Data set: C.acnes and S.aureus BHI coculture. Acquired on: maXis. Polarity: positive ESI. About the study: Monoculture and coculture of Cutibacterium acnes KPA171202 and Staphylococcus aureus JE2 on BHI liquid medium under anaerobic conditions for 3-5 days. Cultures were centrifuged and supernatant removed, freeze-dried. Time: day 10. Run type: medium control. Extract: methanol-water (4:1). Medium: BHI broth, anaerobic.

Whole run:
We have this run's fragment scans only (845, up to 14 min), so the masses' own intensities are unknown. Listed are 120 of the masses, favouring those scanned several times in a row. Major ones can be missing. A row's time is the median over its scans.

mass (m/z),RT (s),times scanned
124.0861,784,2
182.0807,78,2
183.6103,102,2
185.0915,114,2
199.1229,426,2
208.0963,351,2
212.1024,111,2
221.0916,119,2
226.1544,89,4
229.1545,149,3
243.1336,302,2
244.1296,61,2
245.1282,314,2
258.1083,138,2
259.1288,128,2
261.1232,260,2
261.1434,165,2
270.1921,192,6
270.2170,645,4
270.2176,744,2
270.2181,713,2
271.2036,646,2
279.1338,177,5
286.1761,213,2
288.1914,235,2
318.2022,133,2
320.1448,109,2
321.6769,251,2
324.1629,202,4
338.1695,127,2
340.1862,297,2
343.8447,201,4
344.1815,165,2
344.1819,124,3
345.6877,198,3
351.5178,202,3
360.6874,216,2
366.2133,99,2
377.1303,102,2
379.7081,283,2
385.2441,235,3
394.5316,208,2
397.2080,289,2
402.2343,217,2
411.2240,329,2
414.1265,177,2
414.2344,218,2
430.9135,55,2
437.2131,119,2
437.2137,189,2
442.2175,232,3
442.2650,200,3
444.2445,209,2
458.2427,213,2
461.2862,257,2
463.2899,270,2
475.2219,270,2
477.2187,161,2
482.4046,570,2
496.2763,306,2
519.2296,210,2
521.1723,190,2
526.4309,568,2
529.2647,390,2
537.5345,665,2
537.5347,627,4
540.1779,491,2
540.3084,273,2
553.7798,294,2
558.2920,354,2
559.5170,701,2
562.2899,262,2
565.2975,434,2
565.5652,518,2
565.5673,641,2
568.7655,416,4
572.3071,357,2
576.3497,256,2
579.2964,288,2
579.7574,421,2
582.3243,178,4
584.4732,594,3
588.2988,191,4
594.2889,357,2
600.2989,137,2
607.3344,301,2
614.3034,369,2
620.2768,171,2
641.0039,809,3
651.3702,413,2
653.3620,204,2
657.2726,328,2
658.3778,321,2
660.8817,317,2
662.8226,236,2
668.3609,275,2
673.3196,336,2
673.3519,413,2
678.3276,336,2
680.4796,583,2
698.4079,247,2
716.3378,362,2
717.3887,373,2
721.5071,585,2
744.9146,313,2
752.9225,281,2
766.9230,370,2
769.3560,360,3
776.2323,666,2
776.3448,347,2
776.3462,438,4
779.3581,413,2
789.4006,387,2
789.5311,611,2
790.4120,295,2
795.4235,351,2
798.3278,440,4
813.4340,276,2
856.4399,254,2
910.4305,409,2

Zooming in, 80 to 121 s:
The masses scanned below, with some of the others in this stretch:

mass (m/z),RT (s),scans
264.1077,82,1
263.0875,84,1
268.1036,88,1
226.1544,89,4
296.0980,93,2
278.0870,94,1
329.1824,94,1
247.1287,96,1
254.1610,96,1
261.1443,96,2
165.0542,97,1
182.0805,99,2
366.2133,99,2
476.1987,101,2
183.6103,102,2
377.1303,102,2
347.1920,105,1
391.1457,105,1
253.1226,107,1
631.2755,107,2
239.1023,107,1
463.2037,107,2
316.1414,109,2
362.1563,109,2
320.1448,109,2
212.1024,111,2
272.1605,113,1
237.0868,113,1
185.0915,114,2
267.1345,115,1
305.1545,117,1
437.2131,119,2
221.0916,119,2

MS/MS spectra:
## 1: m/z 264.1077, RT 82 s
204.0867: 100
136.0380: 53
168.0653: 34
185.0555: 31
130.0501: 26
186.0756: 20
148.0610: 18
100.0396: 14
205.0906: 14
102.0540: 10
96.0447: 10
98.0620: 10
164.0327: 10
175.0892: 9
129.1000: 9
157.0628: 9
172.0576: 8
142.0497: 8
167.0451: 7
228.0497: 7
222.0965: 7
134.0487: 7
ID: Tentative composition C10H18NO7+.
Peak formulas, by exact mass:
- 96.0447 C5H6NO+
- 100.0396 C4H6NO2+
- 102.0540 C4H8NO2+
- 130.0501 C5H8NO3+
- 136.0380 C7H6NO2+
- 142.0497 C6H8NO3+
- 164.0327 C8H6NO3+
- 168.0653 C8H10NO3+
- 186.0756 C8H12NO4+
- 204.0867 C8H14NO5+
- 222.0965 C8H16NO6+

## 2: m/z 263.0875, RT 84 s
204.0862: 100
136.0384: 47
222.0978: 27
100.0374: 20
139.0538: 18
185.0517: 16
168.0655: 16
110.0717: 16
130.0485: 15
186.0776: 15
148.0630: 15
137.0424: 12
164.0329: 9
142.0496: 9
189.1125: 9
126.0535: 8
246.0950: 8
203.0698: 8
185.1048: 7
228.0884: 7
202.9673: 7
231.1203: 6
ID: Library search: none. Candidate ion formulas, none certain: C9H15N2O7+, score 0.08. Fragments with one fitting formula: 142.0496 C6H8NO3+.

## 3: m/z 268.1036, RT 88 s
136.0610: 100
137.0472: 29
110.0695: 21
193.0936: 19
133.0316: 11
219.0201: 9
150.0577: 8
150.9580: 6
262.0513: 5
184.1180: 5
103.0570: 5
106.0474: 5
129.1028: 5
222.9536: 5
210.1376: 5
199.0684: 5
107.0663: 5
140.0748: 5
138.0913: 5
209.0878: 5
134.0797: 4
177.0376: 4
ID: [M+H]+ of C10H13N5O4; a weak lead is Adenosine, Nc1ncnc2c1ncn2C1OC(CO)C(O)C1O or something close to it. Likely class: Purine nucleosides.
Peak formulas, by exact mass:
- 136.0610 C5H6N5+
- 137.0472 C7H7NO2+•
- 138.0913 C8H12NO+
- 184.1180 C7H14N5O+
Chance of each structure for C10H13N5O4 [M+H]+:
- Adenosine, Nc1ncnc2c1ncn2C1OC(CO)C(O)C1O (25%)
- 2-(hydroxymethyl)-5-(2-imino-1H-purin-9-yl)oxolane-3,4-diol, N=c1nc2c(c[nH]1)ncn2C1OC(CO)C(O)C1O (5%)
- 2-(6-aminopurin-9-yl)-5-methoxyoxolane-3,4-diol, COC1OC(n2cnc3c(N)ncnc32)C(O)C1O (5%)
- 2-(6-aminopurin-9-yl)oxane-3,4,5-triol, Nc1ncnc2c1ncn2C1OCC(O)C(O)C1O (4%)
- something else (61%)

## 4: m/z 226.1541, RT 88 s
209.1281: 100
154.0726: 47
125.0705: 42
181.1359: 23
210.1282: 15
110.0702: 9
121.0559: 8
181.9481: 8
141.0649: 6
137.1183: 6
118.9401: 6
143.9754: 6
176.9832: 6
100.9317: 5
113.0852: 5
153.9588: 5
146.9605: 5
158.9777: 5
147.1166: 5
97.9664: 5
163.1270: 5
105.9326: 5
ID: Tentative composition C11H20N3O2+. This spectrum alone may not be enough to confirm it.
Peak formulas, by exact mass:
- 110.0702 C5H8N3+
- 125.0705 C6H9N2O+
- 141.0649 C6H9N2O2+
- 154.0726 C7H10N2O2+•
- 209.1281 C11H17N2O2+

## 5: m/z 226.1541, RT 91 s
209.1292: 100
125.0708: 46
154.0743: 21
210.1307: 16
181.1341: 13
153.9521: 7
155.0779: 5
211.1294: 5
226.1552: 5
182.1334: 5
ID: Tentative composition C11H20N3O2+. This spectrum alone may not be enough to confirm it.

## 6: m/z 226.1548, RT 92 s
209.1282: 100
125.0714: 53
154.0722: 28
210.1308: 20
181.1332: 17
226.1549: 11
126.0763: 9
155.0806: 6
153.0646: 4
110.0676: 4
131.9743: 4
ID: Tentative composition C11H20N3O2+. This spectrum alone may not be enough to confirm it.
Peak formulas, by exact mass:
- 153.0646 C7H9N2O2+
- 154.0722 C7H10N2O2+•
- 155.0806 C7H11N2O2+
- 181.1332 C10H17N2O+
- 209.1282 C11H17N2O2+
- 226.1549 C11H20N3O2+ (precursor)

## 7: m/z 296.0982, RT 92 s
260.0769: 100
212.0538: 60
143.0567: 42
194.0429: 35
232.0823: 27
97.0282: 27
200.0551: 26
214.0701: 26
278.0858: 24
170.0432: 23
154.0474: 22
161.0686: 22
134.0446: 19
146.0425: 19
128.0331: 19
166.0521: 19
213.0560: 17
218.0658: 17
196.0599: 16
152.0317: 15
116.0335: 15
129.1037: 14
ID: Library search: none. Formula: undetermined. Precursor loses H2O to 278.0858, 2 H2O to 260.0769, CH2O2 + H2O to 232.0823, C6H10O5 to 134.0446. Fragments with one fitting formula: 128.0331 C5H6NO3+, 116.0335 C4H6NO3+, 97.0282 C5H5O2+.

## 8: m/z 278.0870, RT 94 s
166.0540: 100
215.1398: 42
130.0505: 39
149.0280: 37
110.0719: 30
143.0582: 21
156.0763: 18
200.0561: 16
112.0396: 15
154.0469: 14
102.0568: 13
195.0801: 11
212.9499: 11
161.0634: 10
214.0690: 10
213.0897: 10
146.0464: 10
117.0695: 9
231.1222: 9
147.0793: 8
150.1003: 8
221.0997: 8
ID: Ion formula C10H16NO8+; adduct and structure open. This ion alone may not settle the call. Much of the strong signal is not assigned to this ion.

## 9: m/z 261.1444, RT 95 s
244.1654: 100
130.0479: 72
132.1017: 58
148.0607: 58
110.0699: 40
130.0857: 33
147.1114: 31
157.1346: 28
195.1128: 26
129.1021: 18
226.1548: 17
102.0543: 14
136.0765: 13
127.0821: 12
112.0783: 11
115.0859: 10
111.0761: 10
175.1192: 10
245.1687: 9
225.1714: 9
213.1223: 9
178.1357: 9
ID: Tentative composition C11H21N2O5+. This scan alone may not settle the call.

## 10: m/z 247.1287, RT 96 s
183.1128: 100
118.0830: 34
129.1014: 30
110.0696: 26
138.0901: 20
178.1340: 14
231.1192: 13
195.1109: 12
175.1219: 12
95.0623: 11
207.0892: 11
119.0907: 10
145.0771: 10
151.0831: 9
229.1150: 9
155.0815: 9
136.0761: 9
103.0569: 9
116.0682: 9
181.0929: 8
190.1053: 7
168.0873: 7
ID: Tentative composition C10H19N2O5+.
Peak formulas, by exact mass:
- 129.1014 C6H13N2O+
- 138.0901 C8H12NO+
- 155.0815 C7H11N2O2+
- 183.1128 C9H15N2O2+
Chance of each structure for C10H18N2O5 [M+H]+:
- 2,4-diacetamido-2,4,6-trideoxy-altrose, CC(=O)NC1C(C)OC(O)C(NC(C)=O)C1O (19%)
- gamma-glutamylvaline, CC(C)C(NC(=O)CCC(N)C(=O)O)C(=O)O (5%)
- COC(=O)C(C(C)O)N1C(=O)C(N)CCC1O (in silico) (3%)
- something else (73%)

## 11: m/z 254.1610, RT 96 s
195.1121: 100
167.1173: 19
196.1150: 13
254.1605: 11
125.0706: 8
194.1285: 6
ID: [M+H]+ of C11H19N5O2; a weak lead is Verpacamide A, NC(N)=NCCCC1NC(=O)C2CCCN2C1=O or something close to it. Likely class: Carboxylic acids and derivatives.
Peak formulas, by exact mass:
- 125.0706 C6H9N2O+
- 167.1173 C9H15N2O+
- 194.1285 C10H16N3O+
- 195.1121 C10H15N2O2+
- 254.1605 C11H20N5O2+ (precursor)

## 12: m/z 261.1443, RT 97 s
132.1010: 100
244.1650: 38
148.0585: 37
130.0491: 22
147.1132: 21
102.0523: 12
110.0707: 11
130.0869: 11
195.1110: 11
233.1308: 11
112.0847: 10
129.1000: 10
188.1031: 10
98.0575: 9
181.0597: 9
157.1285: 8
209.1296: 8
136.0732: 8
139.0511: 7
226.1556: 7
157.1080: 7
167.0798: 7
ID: Tentative composition C11H21N2O5+. This scan alone may not settle the call.

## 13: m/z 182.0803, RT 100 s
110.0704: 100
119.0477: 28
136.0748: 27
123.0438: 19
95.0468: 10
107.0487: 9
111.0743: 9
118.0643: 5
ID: Tentative composition C9H12NO3+. This ion alone may not settle the call. Much of the strong signal is not assigned to this ion.

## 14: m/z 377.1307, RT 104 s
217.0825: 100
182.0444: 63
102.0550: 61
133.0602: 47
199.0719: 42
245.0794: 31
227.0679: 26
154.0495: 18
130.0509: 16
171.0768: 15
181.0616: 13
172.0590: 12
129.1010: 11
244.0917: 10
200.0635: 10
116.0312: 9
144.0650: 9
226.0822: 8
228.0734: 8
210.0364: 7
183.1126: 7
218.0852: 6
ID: Ion formula C13H21N4O9+; adduct and structure open.
Peak formulas, by exact mass:
- 102.0550 C4H8NO2+
- 129.1010 C6H13N2O+
- 133.0602 C4H9N2O3+
- 144.0650 C6H10NO3+
- 154.0495 C7H8NO3+
- 172.0590 C7H10NO4+
- 182.0444 C8H8NO4+
- 183.1126 C9H15N2O2+
- 227.0679 C12H9N3O2+•
- 244.0917 C9H14N3O5+
- 245.0794 C12H11N3O3+•

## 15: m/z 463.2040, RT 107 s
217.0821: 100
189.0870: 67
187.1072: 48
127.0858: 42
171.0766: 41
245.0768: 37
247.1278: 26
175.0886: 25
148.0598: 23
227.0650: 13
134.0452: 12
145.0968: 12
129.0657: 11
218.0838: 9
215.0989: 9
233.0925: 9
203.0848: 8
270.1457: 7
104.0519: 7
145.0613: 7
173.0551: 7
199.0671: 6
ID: Ion C18H31N4O10+, likely [M+H]+ of C18H30N4O10; structure open. Likely class: Polypeptides.
Peak formulas, by exact mass:
- 127.0858 C6H11N2O+
- 129.0657 C5H9N2O2+
- 145.0968 C6H13N2O2+
- 148.0598 C5H10NO4+
- 171.0766 C7H11N2O3+
- 173.0551 C6H9N2O4+
- 187.1072 C8H15N2O3+
- 189.0870 C7H13N2O4+
- 203.0848 C16H11+
- 227.0650 C9H11N2O5+
- 247.1278 C10H19N2O5+
Chance of each structure for C18H30N4O10 [M+H]+:
- CC(C)C(NC(=O)C(CC(=O)O)NC(=O)C(N)C(C)O)C(=O)NC(CCC(=O)O)C(=O)O (in silico) (10%)
- something else (90%)

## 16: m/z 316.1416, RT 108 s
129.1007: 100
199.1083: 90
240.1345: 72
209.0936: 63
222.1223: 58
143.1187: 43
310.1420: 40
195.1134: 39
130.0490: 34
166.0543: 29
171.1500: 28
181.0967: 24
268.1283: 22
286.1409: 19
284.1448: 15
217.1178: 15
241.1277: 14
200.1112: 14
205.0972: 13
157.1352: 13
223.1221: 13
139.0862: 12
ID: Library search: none. Formula: undetermined. Fragments with one fitting formula: 139.0862 C7H11N2O+, 130.0490 C5H8NO3+.

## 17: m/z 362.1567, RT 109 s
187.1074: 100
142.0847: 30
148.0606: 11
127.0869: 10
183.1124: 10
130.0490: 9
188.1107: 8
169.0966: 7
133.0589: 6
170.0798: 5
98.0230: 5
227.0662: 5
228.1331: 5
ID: [M+H]+ of C14H23N3O8; a weak lead is Asp-Val-Glu, CC(C)C(NC(=O)C(N)CC(=O)O)C(=O)NC(CCC(=O)O)C(=O)O or something close to it.
Peak formulas, by exact mass:
- 98.0230 C4H4NO2+
- 127.0869 C6H11N2O+
- 130.0490 C5H8NO3+
- 142.0847 C7H12NO2+
- 148.0606 C5H10NO4+
- 169.0966 C8H13N2O2+
- 170.0798 C8H12NO3+
- 183.1124 C9H15N2O2+
- 187.1074 C8H15N2O3+
- 227.0662 C9H11N2O5+
- 228.1331 C10H18N3O3+
Chance of each structure for C14H23N3O8 [M+H]+:
- Asp-Val-Glu, CC(C)C(NC(=O)C(N)CC(=O)O)C(=O)NC(CCC(=O)O)C(=O)O (33%)
- something else (67%)

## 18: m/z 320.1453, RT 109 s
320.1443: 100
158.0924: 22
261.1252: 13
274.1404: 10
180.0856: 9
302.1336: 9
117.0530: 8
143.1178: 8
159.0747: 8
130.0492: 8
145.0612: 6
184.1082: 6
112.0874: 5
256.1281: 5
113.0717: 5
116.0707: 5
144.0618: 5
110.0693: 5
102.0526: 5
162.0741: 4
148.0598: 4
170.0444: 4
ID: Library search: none. Formula: undetermined. Precursor loses H2O to 302.1336, CH2O2 + H2O to 256.1281, C6H10O5 to 158.0924. Fragments with one fitting formula: 143.1178 C7H15N2O+, 130.0492 C5H8NO3+, 116.0707 C5H10NO2+.

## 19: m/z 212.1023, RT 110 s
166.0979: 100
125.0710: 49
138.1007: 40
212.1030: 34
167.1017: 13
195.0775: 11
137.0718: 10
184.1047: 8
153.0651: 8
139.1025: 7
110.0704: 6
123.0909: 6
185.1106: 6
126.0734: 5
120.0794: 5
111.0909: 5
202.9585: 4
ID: Ion formula C9H14N3O3+; adduct and structure open. This scan alone may not settle the call.

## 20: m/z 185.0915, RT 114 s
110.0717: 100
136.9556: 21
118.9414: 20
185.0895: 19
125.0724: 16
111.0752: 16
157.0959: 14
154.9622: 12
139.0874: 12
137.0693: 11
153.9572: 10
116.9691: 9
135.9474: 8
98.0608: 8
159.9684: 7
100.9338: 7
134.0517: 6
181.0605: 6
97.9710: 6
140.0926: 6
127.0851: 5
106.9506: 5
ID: Ion C8H13N2O3+, likely [M+H]+ of C8H12N2O3; structure open. This scan alone may not settle the call.
Peak formulas, by exact mass:
- 127.0851 C6H11N2O+
- 157.0959 C7H13N2O2+
- 185.0895 C8H13N2O3+ (precursor)

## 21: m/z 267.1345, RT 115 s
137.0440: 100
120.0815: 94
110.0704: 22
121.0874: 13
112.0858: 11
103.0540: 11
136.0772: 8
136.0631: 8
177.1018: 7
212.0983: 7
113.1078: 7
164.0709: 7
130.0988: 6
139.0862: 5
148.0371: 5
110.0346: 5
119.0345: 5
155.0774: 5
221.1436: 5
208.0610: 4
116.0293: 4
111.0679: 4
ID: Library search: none. Formula: undetermined. Fragments with one fitting formula: 139.0862 C7H11N2O+, 112.0858 C5H10N3+, 110.0704 C5H8N3+, 103.0540 C8H7+.

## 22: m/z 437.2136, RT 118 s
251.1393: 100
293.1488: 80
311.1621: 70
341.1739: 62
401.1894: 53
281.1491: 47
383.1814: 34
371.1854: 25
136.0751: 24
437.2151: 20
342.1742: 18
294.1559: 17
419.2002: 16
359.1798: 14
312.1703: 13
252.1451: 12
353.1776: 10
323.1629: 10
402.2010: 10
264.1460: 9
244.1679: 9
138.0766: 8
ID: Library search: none. Formula: undetermined. Precursor loses 3 H2O to 383.1814. Fragments with one fitting formula: 138.0766 C5H8N5+, 136.0751 C8H10NO+.

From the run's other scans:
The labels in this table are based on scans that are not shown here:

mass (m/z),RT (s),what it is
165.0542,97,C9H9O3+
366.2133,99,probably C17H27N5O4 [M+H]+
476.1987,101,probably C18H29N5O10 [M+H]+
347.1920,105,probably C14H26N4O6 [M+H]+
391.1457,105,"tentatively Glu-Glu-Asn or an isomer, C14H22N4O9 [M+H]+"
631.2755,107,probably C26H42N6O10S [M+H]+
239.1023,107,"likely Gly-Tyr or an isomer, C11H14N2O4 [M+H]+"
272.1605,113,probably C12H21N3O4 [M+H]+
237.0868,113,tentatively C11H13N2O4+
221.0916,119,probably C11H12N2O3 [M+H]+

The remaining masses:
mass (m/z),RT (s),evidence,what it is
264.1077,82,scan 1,tentatively C10H18NO7+
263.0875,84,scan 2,unknown
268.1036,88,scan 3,"tentatively Adenosine or an isomer, C10H13N5O4 [M+H]+"
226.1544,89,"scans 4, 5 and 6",tentatively C11H20N3O2+
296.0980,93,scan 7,unknown
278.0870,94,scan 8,probably C10H16NO8+ (the spectrum may be mixed)
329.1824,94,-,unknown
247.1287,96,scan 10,tentatively C10H19N2O5+
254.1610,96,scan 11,"tentatively Verpacamide A or an isomer, C11H19N5O2 [M+H]+"
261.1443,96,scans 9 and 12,tentatively C11H21N2O5+
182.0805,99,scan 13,tentatively C9H12NO3+ (the spectrum may be mixed)
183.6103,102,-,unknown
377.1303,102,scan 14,C13H21N4O9+
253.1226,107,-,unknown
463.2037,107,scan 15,probably C18H30N4O10 [M+H]+
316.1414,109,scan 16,unknown
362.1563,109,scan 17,"tentatively Asp-Val-Glu or an isomer, C14H23N3O8 [M+H]+"
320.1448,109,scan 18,unknown
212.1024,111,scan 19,probably C9H14N3O3+
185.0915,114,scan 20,probably C8H12N2O3 [M+H]+
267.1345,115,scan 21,unknown
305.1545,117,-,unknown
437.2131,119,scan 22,unknown